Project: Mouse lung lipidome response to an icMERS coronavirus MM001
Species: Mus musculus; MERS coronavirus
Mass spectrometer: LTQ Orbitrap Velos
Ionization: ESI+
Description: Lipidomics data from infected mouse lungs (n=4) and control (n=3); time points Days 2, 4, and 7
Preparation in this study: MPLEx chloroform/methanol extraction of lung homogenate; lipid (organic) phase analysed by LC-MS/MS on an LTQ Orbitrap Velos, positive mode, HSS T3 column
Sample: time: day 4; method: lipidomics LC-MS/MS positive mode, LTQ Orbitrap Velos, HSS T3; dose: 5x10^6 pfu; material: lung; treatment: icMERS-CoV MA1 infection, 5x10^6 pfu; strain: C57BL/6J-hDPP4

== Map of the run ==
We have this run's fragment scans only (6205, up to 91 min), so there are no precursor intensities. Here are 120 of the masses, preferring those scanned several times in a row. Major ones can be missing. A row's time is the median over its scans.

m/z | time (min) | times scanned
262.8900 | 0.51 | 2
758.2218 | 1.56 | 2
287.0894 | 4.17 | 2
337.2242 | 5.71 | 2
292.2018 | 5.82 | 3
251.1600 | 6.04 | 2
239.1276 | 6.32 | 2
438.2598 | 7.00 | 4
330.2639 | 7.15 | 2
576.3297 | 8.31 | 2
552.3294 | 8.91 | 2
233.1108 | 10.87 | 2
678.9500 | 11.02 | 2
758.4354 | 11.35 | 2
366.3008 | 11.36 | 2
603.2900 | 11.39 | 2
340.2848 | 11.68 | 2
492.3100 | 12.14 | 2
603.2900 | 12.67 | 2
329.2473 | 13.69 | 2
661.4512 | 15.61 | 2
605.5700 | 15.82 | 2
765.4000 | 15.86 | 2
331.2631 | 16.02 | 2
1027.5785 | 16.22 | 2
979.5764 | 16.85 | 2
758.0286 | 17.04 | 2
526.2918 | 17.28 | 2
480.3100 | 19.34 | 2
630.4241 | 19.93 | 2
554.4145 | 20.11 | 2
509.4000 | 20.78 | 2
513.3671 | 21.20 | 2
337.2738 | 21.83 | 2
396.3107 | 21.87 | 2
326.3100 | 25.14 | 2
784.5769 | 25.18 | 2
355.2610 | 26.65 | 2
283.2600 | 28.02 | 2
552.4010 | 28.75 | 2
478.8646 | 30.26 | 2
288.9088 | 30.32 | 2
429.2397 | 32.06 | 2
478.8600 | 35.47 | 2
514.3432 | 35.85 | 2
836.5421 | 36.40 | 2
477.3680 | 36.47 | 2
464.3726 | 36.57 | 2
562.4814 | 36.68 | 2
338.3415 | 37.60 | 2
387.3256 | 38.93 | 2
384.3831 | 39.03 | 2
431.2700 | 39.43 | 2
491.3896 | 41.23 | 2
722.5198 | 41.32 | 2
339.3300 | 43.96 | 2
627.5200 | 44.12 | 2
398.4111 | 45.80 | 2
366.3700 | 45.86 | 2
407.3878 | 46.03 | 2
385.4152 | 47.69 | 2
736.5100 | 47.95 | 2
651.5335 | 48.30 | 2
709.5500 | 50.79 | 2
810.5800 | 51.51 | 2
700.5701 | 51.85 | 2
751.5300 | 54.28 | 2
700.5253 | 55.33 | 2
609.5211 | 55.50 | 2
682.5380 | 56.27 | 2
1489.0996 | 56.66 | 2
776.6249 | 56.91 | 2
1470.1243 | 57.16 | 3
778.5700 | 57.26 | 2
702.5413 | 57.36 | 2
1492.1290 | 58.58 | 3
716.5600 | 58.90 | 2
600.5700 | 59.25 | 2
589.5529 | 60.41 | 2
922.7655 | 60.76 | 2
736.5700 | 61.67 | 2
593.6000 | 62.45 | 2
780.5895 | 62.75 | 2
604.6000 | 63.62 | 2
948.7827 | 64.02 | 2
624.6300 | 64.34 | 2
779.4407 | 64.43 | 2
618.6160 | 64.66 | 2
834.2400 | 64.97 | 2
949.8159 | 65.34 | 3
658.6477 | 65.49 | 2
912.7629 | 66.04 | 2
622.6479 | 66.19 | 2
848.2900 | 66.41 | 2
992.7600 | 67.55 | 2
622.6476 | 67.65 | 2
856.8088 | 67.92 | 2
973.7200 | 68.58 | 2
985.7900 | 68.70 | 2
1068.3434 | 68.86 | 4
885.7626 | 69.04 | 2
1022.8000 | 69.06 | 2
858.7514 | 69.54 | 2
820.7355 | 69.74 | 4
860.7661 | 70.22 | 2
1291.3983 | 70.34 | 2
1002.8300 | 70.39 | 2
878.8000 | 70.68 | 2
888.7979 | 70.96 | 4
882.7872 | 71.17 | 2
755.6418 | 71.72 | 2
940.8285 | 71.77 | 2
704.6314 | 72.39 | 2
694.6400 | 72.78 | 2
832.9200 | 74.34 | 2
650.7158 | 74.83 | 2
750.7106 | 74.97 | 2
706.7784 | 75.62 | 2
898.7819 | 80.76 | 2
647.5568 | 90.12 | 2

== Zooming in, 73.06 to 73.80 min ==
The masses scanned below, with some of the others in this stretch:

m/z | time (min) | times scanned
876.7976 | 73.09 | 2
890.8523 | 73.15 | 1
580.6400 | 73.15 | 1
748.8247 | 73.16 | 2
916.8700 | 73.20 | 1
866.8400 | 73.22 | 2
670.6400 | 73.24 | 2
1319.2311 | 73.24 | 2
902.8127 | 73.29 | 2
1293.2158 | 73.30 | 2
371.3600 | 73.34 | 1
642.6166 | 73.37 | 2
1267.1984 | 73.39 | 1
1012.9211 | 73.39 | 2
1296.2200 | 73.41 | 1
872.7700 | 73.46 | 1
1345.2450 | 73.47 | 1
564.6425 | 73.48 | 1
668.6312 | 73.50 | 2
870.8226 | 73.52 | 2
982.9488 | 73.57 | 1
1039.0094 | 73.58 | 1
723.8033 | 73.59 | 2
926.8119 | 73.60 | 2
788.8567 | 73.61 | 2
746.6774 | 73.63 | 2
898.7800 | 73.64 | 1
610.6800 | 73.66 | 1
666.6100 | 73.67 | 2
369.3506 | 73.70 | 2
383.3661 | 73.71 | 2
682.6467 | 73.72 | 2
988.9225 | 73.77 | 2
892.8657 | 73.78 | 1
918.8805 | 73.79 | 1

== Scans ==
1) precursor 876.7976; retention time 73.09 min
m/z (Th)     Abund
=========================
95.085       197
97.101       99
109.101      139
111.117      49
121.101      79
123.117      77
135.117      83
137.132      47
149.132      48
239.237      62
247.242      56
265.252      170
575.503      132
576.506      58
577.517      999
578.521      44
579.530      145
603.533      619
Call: triacylglycerol; TG 52:2; C55H102O6; [M+NH4]+. Only the total of carbons and double bonds is known.
Peak formulas, by exact mass: m/z 603.533 C39H71O4+; m/z 579.530 C37H71O4+; m/z 577.517 C37H69O4+; m/z 575.503 C37H67O4+; m/z 265.252 C18H33O+; m/z 247.242 C18H31+; m/z 239.237 C16H31O+; m/z 149.132 C11H17+; m/z 137.132 C10H17+; m/z 135.117 C10H15+; m/z 123.117 C9H15+; m/z 121.101 C9H13+; m/z 111.117 C8H15+; m/z 109.101 C8H13+; m/z 97.101 C7H13+; m/z 95.085 C7H11+

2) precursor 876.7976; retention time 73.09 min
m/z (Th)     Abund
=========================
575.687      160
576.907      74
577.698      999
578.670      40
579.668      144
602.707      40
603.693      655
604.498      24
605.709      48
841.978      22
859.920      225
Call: The ion is C55H106NO6+. A better scan would help confirm this.

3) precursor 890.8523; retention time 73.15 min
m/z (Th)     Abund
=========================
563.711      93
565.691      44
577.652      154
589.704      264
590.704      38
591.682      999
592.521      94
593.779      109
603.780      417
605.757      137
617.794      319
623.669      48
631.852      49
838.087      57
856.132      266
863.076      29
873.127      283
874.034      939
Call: Ion formula probably C57H112NO5+.

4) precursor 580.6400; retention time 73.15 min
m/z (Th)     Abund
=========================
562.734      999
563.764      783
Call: Ion formula probably C39H82NO+.

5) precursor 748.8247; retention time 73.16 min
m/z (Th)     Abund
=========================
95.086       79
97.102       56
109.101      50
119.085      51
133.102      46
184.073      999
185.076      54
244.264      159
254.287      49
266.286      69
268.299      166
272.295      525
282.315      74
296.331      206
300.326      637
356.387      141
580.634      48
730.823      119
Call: Fragments with one fitting formula: 97.102 C7H13+, 95.086 C7H11+. No confident formula. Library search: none.

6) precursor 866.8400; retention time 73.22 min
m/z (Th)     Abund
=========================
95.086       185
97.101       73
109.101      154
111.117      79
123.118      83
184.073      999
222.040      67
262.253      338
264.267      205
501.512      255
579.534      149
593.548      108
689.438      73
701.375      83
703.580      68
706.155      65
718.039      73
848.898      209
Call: Fragments with one fitting formula: 123.118 C9H15+, 111.117 C8H15+, 109.101 C8H13+, 97.101 C7H13+, 95.086 C7H11+. No confident formula. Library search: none.

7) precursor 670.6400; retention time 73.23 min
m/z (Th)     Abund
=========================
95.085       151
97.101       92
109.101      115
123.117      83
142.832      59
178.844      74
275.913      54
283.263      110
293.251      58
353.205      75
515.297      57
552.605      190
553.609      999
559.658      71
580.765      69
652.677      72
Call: Fragments with one fitting formula: 123.117 C9H15+, 109.101 C8H13+, 97.101 C7H13+, 95.085 C7H11+. No confident formula. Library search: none.

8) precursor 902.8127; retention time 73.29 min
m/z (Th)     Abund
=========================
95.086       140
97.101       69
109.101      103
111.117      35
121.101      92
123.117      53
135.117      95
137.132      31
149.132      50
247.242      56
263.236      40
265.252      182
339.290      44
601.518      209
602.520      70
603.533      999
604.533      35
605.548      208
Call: [M+NH4]+ of TG 54:3, C57H104O6 (rule-based lipid annotation).
Peak formulas, by exact mass: m/z 605.548 C39H73O4+; m/z 603.533 C39H71O4+; m/z 601.518 C39H69O4+; m/z 339.290 C21H39O3+; m/z 265.252 C18H33O+; m/z 247.242 C18H31+; m/z 149.132 C11H17+; m/z 135.117 C10H15+; m/z 123.117 C9H15+; m/z 121.101 C9H13+; m/z 109.101 C8H13+; m/z 97.101 C7H13+; m/z 95.086 C7H11+

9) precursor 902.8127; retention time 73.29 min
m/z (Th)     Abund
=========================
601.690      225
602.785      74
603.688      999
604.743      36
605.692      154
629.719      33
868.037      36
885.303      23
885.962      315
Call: The ion is C57H108NO6+.

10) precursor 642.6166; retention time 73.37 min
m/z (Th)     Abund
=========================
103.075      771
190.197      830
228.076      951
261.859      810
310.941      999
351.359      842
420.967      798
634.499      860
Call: Ion formula probably C43H80NO2+. A better scan would help confirm this.

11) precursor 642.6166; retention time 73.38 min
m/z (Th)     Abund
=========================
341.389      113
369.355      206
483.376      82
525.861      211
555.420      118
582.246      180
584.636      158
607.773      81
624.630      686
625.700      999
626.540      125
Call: Ion formula probably C43H80NO2+.

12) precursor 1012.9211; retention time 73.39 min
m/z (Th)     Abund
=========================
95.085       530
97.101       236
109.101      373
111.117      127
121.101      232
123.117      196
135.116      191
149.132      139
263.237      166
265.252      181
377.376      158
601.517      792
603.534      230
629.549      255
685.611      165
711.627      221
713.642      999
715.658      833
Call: [M+NH4]+ of TG 62:4, C65H118O6 (rule-based lipid annotation). Sum composition; the individual chains are not resolved.
Peak formulas, by exact mass: m/z 715.658 C47H87O4+; m/z 713.642 C47H85O4+; m/z 711.627 C47H83O4+; m/z 685.611 C45H81O4+; m/z 629.549 C41H73O4+; m/z 603.534 C39H71O4+; m/z 601.517 C39H69O4+; m/z 377.376 C26H49O+; m/z 265.252 C18H33O+; m/z 263.237 C18H31O+; m/z 149.132 C11H17+; m/z 135.116 C10H15+; m/z 123.117 C9H15+; m/z 121.101 C9H13+; m/z 111.117 C8H15+; m/z 109.101 C8H13+; m/z 97.101 C7H13+; m/z 95.085 C7H11+

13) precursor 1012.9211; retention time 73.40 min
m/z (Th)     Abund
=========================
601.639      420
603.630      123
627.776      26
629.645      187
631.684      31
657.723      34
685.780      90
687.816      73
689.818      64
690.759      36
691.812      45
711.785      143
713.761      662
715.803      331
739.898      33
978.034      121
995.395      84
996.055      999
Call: Ion formula probably C65H122NO6+.

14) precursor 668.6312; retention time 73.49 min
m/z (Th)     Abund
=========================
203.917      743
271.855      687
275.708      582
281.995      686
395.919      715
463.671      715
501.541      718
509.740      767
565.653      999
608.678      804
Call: The ion is C45H82NO2+. A better scan would help confirm this.

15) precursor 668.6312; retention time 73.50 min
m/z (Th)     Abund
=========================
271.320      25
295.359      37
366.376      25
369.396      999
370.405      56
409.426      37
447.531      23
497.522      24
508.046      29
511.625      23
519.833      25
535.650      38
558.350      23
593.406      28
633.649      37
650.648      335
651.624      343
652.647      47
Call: Ion formula probably C45H82NO2+. Confidence 0.66.
Peak formulas, by exact mass: m/z 370.405 C24H52NO+

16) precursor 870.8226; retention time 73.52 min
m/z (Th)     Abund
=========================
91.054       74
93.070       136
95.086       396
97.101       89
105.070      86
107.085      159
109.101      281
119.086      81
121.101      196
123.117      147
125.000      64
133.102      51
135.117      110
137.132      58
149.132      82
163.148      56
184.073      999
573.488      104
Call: Fragments with one fitting formula: 163.148 C12H19+, 149.132 C11H17+, 137.132 C10H17+, 135.117 C10H15+, 123.117 C9H15+, 121.101 C9H13+, 119.086 C9H11+, 109.101 C8H13+, 107.085 C8H11+, 105.070 C8H9+, 97.101 C7H13+, 95.086 C7H11+, 93.070 C7H9+, 91.054 C7H7+. No confident formula. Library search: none.

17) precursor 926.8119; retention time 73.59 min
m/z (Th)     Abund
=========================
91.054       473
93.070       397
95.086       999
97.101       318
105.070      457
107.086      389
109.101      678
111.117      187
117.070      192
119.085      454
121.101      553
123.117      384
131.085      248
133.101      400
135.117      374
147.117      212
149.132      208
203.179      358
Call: Ion C59H108NO6+, likely [M+NH4]+ of C59H104O6; structure open. A better scan would help confirm this. Confidence 0.86.
Peak formulas, by exact mass: m/z 203.179 C15H23+; m/z 149.132 C11H17+; m/z 147.117 C11H15+; m/z 135.117 C10H15+; m/z 133.101 C10H13+; m/z 131.085 C10H11+; m/z 123.117 C9H15+; m/z 121.101 C9H13+; m/z 119.085 C9H11+; m/z 117.070 C9H9+; m/z 111.117 C8H15+; m/z 109.101 C8H13+; m/z 107.086 C8H11+; m/z 105.070 C8H9+; m/z 97.101 C7H13+; m/z 95.086 C7H11+; m/z 93.070 C7H9+; m/z 91.054 C7H7+

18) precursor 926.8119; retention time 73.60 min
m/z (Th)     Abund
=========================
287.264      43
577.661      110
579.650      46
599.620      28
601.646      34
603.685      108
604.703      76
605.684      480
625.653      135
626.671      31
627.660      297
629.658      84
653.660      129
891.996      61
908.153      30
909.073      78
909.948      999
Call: The ion is C59H108NO6+. A better scan would help confirm this.

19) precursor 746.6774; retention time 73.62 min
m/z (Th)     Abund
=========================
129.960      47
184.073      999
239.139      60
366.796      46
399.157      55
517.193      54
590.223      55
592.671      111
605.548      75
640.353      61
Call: Formula candidates: C44H93NO5P+ 0.11. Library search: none.

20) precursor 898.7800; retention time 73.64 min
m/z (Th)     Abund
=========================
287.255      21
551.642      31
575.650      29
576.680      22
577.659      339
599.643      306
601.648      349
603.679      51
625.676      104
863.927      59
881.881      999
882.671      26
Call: Ion formula probably C55H105NNaO6+. This ion alone may not settle the call.

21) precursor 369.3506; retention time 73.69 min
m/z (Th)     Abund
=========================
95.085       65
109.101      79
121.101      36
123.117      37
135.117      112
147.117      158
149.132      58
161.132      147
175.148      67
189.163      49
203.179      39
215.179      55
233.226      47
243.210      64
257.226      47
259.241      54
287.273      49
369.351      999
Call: The ion is C27H45+. Confidence 1.00.
Peak formulas, by exact mass: m/z 369.351 C27H45+ (precursor); m/z 287.273 C21H35+ (loss of C6H10); m/z 259.241 C19H31+; m/z 257.226 C19H29+; m/z 243.210 C18H27+; m/z 233.226 C17H29+; m/z 215.179 C16H23+; m/z 203.179 C15H23+; m/z 189.163 C14H21+; m/z 175.148 C13H19+; m/z 161.132 C12H17+; m/z 149.132 C11H17+; m/z 147.117 C11H15+; m/z 135.117 C10H15+; m/z 123.117 C9H15+; m/z 121.101 C9H13+; m/z 109.101 C8H13+; m/z 95.085 C7H11+

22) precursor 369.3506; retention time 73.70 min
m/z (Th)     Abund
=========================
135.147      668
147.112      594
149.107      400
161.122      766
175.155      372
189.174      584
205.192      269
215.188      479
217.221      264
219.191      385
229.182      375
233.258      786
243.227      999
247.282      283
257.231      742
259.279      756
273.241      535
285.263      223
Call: The ion is C27H45+. A better scan would help confirm this. Much of the strong signal is not assigned to this ion.

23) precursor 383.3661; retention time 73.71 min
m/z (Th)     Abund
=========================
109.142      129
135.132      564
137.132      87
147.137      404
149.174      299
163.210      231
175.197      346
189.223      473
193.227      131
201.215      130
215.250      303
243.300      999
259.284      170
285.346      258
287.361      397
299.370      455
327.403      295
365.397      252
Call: The ion is C28H47+. A better scan would help confirm this. Much of the strong signal is not assigned to this ion.

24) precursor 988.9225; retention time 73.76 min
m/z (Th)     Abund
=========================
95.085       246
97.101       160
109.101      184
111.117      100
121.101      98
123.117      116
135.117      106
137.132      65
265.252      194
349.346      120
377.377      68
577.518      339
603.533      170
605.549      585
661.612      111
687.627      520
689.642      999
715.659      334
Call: [M+NH4]+ of TG 60:2, C63H118O6 (rule-based lipid annotation). Only the total of carbons and double bonds is known.
Peak formulas, by exact mass: m/z 715.659 C47H87O4+; m/z 689.642 C45H85O4+; m/z 687.627 C45H83O4+; m/z 661.612 C43H81O4+; m/z 605.549 C39H73O4+; m/z 603.533 C39H71O4+; m/z 577.518 C37H69O4+; m/z 377.377 C26H49O+; m/z 349.346 C24H45O+; m/z 265.252 C18H33O+; m/z 137.132 C10H17+; m/z 135.117 C10H15+; m/z 123.117 C9H15+; m/z 121.101 C9H13+; m/z 111.117 C8H15+; m/z 109.101 C8H13+; m/z 97.101 C7H13+; m/z 95.085 C7H11+

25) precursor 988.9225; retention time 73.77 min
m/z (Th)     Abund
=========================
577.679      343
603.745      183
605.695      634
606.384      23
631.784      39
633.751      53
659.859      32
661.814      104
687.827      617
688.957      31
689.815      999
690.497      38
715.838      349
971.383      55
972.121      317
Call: Ion formula probably C63H122NO6+.

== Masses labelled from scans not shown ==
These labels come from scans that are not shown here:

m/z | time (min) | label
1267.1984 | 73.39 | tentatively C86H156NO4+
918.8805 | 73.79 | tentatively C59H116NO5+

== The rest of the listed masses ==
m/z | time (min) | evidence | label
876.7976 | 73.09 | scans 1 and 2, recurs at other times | TG 52:2, C55H102O6 [M+NH4]+ (perhaps background, or a peak's tail)
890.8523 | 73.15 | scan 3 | tentatively C57H112NO5+
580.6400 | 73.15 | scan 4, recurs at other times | tentatively C39H82NO+ (perhaps background, or a peak's tail)
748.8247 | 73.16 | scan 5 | unknown
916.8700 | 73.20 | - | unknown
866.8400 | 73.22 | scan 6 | unknown
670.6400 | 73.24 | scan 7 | unknown
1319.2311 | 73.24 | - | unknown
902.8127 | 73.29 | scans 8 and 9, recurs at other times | TG 54:3, C57H104O6 [M+NH4]+ (perhaps background, or a peak's tail)
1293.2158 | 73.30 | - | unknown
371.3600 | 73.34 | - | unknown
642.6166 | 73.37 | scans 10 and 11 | tentatively C43H80NO2+
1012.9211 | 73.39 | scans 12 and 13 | TG 62:4, C65H118O6 [M+NH4]+
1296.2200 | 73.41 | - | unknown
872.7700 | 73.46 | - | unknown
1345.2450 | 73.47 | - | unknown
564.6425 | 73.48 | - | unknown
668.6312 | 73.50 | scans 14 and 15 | probably C45H82NO2+
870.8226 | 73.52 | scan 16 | unknown
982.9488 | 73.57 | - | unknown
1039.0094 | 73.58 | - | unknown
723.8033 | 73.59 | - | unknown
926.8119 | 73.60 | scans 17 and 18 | probably C59H104O6 [M+NH4]+
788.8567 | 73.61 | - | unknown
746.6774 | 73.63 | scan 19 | unknown
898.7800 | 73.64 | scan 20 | tentatively C55H105NNaO6+
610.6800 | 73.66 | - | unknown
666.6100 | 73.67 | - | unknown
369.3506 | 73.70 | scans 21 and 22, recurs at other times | C27H45+ (perhaps background, or a peak's tail)
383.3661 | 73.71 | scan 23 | probably C28H47+ (the spectrum may be mixed)
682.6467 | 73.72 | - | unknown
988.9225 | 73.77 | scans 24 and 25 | TG 60:2, C63H118O6 [M+NH4]+
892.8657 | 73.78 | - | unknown